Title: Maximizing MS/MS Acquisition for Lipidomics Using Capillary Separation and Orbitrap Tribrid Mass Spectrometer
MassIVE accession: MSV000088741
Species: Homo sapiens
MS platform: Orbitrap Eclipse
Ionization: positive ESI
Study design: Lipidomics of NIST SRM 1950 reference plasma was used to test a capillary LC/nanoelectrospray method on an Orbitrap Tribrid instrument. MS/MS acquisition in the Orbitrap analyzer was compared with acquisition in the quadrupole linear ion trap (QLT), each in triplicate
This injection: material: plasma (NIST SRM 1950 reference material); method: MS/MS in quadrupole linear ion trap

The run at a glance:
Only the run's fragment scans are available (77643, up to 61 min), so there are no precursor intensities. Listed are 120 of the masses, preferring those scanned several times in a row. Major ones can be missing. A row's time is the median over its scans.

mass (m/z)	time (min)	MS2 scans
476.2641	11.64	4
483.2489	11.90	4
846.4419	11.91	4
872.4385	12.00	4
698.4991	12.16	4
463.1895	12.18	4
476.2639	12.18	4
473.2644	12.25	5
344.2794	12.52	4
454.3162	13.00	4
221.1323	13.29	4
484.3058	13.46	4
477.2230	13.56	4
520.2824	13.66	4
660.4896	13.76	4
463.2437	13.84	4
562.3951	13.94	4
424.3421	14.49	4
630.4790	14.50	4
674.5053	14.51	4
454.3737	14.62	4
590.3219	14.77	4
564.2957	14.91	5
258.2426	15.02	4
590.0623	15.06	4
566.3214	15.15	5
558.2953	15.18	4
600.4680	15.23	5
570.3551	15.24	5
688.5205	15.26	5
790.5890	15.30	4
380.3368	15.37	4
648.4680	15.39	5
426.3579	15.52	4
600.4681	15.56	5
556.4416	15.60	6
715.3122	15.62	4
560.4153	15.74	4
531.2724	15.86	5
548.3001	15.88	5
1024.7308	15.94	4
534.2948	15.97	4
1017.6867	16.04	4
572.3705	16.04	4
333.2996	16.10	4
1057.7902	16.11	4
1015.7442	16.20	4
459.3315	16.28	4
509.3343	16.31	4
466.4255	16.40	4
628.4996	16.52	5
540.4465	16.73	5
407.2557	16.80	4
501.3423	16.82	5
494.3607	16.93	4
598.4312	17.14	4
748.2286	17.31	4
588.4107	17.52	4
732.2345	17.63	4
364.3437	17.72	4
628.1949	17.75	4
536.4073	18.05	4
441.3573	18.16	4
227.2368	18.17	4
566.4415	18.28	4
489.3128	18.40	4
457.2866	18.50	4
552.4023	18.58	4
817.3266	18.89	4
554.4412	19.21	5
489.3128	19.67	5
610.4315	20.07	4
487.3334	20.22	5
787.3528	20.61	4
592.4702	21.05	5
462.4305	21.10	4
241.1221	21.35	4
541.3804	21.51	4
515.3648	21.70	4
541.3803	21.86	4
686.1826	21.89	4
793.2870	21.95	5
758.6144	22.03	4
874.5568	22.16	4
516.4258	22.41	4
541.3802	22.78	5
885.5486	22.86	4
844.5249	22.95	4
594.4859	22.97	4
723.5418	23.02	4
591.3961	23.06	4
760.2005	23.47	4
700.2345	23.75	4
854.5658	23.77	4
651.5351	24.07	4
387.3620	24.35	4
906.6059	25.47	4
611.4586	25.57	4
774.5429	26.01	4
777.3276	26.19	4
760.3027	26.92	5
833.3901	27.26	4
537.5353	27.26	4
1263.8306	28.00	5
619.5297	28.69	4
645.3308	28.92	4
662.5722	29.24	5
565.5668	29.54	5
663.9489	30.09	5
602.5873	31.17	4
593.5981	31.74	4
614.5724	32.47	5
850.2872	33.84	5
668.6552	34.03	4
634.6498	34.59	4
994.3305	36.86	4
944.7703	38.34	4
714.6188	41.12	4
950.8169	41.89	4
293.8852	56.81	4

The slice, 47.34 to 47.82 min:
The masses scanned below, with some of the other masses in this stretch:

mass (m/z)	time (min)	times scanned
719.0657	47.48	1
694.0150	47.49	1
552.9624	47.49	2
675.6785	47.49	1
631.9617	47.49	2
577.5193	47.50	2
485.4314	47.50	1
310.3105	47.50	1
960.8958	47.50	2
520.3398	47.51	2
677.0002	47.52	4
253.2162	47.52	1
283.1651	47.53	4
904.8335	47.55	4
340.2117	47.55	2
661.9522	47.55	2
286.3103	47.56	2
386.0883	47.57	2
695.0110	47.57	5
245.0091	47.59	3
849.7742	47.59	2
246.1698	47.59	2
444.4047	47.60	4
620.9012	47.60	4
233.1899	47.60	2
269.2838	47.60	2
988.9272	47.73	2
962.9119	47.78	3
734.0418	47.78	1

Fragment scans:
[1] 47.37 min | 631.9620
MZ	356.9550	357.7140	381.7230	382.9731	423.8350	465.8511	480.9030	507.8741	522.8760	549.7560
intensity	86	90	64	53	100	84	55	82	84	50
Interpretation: Likely inorganic or metal-containing ion.

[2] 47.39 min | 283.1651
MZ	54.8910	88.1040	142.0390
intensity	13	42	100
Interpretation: Ion formula probably C14H23N2O4+. A better scan would help confirm this. Much of the strong signal is not assigned to this ion.

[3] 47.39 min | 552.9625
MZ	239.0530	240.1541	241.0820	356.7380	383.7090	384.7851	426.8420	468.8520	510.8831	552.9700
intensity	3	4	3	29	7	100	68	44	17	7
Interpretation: Likely inorganic or metal-containing ion.

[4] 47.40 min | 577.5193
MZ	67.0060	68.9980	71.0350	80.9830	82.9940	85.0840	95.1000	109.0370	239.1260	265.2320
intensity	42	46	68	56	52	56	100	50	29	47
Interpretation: No confident formula. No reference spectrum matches.

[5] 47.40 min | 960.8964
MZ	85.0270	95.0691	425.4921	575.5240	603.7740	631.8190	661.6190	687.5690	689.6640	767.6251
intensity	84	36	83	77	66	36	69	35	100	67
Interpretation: Ion formula probably C61H118NO6+.

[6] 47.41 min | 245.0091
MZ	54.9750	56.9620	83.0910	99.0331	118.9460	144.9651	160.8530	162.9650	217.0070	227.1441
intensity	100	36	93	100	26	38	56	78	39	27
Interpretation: No confident formula. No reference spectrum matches.

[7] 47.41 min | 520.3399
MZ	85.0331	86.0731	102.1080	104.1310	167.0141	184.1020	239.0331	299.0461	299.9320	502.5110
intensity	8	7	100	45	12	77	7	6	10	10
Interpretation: Ion formula probably C26H51NO7P+. A better scan would help confirm this. Much of the strong signal is not assigned to this ion.

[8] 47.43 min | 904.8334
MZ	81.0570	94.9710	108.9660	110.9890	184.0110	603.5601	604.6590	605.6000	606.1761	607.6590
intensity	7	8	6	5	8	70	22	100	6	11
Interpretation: Ion formula probably C57H110NO6+.

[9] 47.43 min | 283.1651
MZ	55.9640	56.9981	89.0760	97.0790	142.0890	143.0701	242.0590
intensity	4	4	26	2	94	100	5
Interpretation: Ion formula probably C14H23N2O4+. A better scan would help confirm this. Much of the strong signal is not assigned to this ion.

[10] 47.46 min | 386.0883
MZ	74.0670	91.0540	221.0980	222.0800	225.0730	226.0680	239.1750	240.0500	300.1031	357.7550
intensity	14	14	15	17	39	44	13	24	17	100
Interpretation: No confident formula. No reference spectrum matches.

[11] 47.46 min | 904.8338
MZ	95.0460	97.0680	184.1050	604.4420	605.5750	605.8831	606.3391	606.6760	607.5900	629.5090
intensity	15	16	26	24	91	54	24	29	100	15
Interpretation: Ion formula probably C57H110NO6+. Much of the strong signal is not assigned to this ion.

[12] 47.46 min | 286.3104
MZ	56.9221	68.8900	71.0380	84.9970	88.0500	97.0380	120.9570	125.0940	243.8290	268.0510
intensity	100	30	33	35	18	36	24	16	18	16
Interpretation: Ion formula probably C18H40NO+. Much of the strong signal is not assigned to this ion.

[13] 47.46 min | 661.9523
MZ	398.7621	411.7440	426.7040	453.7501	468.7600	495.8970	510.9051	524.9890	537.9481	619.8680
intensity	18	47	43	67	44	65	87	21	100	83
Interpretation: Likely inorganic or metal-containing ion.

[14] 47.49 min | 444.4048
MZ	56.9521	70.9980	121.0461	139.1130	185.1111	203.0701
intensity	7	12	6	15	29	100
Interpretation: Ion formula probably C26H54NO4+.

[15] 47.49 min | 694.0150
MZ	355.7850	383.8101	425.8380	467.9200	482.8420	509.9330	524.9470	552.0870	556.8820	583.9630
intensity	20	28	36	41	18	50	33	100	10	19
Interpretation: Likely inorganic or metal-containing ion.

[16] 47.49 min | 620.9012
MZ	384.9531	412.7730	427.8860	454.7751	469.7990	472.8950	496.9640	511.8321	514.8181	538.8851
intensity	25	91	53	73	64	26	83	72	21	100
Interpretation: Likely inorganic or metal-containing ion.

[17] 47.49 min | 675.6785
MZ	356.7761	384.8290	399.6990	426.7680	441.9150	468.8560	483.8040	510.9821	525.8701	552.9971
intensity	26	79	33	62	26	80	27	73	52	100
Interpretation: Likely inorganic or metal-containing ion.

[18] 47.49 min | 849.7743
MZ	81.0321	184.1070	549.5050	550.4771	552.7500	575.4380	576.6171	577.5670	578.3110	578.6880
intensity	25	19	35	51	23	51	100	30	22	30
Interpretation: Ion formula probably C53H102NO6+. The selected precursor is its M+1 isotope peak.

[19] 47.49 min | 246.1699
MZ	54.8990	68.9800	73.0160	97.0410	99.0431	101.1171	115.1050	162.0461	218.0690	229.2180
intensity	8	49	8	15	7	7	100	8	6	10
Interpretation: Ion formula probably C12H24NO4+. Much of the strong signal is not assigned to this ion.

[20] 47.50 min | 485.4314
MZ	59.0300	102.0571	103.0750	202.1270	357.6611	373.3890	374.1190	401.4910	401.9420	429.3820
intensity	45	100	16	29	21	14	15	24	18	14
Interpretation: Ion formula probably C28H57N2O4+. Another ion of the same compound would help confirm this. Much of the strong signal is not assigned to this ion.

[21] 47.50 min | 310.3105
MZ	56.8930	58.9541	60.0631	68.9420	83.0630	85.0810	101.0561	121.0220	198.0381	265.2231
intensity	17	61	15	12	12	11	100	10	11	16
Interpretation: Ion formula probably C20H40NO+. Much of the strong signal is not assigned to this ion.

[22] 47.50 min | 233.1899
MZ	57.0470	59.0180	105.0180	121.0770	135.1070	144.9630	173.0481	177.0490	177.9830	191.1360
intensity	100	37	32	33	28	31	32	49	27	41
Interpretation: No confident formula. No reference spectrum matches.

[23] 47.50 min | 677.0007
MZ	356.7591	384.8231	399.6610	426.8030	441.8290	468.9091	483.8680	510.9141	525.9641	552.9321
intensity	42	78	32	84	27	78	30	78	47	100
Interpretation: Likely inorganic or metal-containing ion.

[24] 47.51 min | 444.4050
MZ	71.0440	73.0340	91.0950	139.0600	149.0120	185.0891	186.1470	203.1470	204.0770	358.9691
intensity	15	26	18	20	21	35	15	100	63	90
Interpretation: Ion formula probably C26H54NO4+. A better scan would help confirm this. Much of the strong signal is not assigned to this ion.

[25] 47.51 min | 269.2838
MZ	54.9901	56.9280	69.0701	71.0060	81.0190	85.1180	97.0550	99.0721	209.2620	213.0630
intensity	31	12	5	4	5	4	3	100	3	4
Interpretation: Ion formula probably C18H37O+. Much of the strong signal is not assigned to this ion.

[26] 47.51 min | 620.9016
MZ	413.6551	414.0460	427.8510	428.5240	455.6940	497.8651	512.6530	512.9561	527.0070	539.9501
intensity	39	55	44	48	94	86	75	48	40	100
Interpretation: Likely inorganic or metal-containing ion.

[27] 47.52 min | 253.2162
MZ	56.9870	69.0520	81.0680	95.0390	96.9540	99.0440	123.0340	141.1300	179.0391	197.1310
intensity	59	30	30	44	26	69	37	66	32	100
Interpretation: Ion formula probably C16H29O2+. Much of the strong signal is not assigned to this ion.

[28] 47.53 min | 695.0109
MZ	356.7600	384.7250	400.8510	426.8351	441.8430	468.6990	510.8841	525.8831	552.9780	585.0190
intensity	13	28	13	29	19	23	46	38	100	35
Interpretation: Likely inorganic or metal-containing ion.

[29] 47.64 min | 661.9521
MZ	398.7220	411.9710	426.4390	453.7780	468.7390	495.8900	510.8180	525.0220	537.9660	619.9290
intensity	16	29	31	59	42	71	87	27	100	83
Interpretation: Likely inorganic or metal-containing ion.

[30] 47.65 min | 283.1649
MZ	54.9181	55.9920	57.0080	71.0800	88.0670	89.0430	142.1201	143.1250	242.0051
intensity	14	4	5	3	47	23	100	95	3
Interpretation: Ion formula probably C14H23N2O4+. A better scan would help confirm this. Much of the strong signal is not assigned to this ion.

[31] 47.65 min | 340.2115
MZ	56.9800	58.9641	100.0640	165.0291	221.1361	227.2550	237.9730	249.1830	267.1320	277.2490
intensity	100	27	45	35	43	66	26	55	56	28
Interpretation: Ion formula probably C18H30NO5+. A better scan would help confirm this.

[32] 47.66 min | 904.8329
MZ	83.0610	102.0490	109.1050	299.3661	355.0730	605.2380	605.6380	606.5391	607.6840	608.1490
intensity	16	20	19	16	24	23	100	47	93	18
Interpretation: Ion formula probably C57H110NO6+. Much of the strong signal is not assigned to this ion.

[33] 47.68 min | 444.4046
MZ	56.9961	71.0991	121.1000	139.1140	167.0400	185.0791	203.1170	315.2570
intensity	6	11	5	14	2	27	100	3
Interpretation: Ion formula probably C26H54NO4+. A better scan would help confirm this.

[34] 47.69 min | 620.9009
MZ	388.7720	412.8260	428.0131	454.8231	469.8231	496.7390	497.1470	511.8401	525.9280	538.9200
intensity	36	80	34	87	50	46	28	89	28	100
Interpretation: Likely inorganic or metal-containing ion.

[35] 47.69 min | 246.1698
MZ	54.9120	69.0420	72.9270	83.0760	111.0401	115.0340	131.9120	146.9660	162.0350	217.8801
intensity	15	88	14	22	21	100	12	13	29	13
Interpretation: Ion formula probably C12H24NO4+. Much of the strong signal is not assigned to this ion.

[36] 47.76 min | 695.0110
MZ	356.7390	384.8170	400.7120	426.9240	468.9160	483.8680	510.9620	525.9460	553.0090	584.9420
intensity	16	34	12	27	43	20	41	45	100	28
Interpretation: Likely inorganic or metal-containing ion.

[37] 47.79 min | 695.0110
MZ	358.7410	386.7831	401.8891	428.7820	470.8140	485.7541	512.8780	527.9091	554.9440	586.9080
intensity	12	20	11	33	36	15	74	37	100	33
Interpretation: Likely inorganic or metal-containing ion.

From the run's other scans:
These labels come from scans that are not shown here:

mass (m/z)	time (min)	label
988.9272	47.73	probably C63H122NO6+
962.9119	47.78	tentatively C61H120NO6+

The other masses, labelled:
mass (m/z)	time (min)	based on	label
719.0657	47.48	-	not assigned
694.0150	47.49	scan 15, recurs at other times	probably an inorganic or metal-containing ion (perhaps background, or a peak's tail)
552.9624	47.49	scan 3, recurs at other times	probably an inorganic or metal-containing ion (perhaps background, or a peak's tail)
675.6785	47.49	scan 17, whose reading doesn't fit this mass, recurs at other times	not assigned (perhaps background, or a peak's tail)
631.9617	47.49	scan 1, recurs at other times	probably an inorganic or metal-containing ion (perhaps background, or a peak's tail)
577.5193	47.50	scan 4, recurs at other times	not assigned (perhaps background, or a peak's tail)
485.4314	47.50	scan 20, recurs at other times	tentatively C28H57N2O4+ (the spectrum may be mixed) (perhaps background, or a peak's tail)
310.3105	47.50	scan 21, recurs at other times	tentatively C20H40NO+ (the spectrum may be mixed) (perhaps background, or a peak's tail)
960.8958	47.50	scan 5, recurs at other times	tentatively C61H118NO6+ (perhaps background, or a peak's tail)
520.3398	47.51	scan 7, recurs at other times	tentatively C26H51NO7P+ (the spectrum may be mixed) (perhaps background, or a peak's tail)
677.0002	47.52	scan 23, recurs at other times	probably an inorganic or metal-containing ion (perhaps background, or a peak's tail)
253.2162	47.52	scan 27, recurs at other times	tentatively C16H29O2+ (the spectrum may be mixed) (perhaps background, or a peak's tail)
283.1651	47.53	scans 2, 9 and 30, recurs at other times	tentatively C14H23N2O4+ (the spectrum may be mixed) (perhaps background, or a peak's tail)
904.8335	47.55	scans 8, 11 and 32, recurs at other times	tentatively C57H110NO6+ (perhaps background, or a peak's tail)
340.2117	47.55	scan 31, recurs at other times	tentatively C18H30NO5+ (perhaps background, or a peak's tail)
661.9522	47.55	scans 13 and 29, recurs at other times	probably an inorganic or metal-containing ion (perhaps background, or a peak's tail)
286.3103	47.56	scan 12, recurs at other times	tentatively C18H40NO+ (the spectrum may be mixed) (perhaps background, or a peak's tail)
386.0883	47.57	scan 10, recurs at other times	not assigned (perhaps background, or a peak's tail)
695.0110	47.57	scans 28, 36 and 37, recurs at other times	probably an inorganic or metal-containing ion (perhaps background, or a peak's tail)
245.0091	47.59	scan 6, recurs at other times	not assigned (perhaps background, or a peak's tail)
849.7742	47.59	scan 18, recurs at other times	perhaps an isotope peak of C53H102NO6+ (perhaps background, or a peak's tail)
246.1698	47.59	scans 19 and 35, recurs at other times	tentatively C12H24NO4+ (the spectrum may be mixed) (perhaps background, or a peak's tail)
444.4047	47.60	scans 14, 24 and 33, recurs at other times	tentatively C26H54NO4+ (perhaps background, or a peak's tail)
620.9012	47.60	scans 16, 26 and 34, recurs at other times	probably an inorganic or metal-containing ion (perhaps background, or a peak's tail)
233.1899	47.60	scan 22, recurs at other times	not assigned (perhaps background, or a peak's tail)
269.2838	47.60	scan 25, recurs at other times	tentatively C18H37O+ (the spectrum may be mixed) (perhaps background, or a peak's tail)
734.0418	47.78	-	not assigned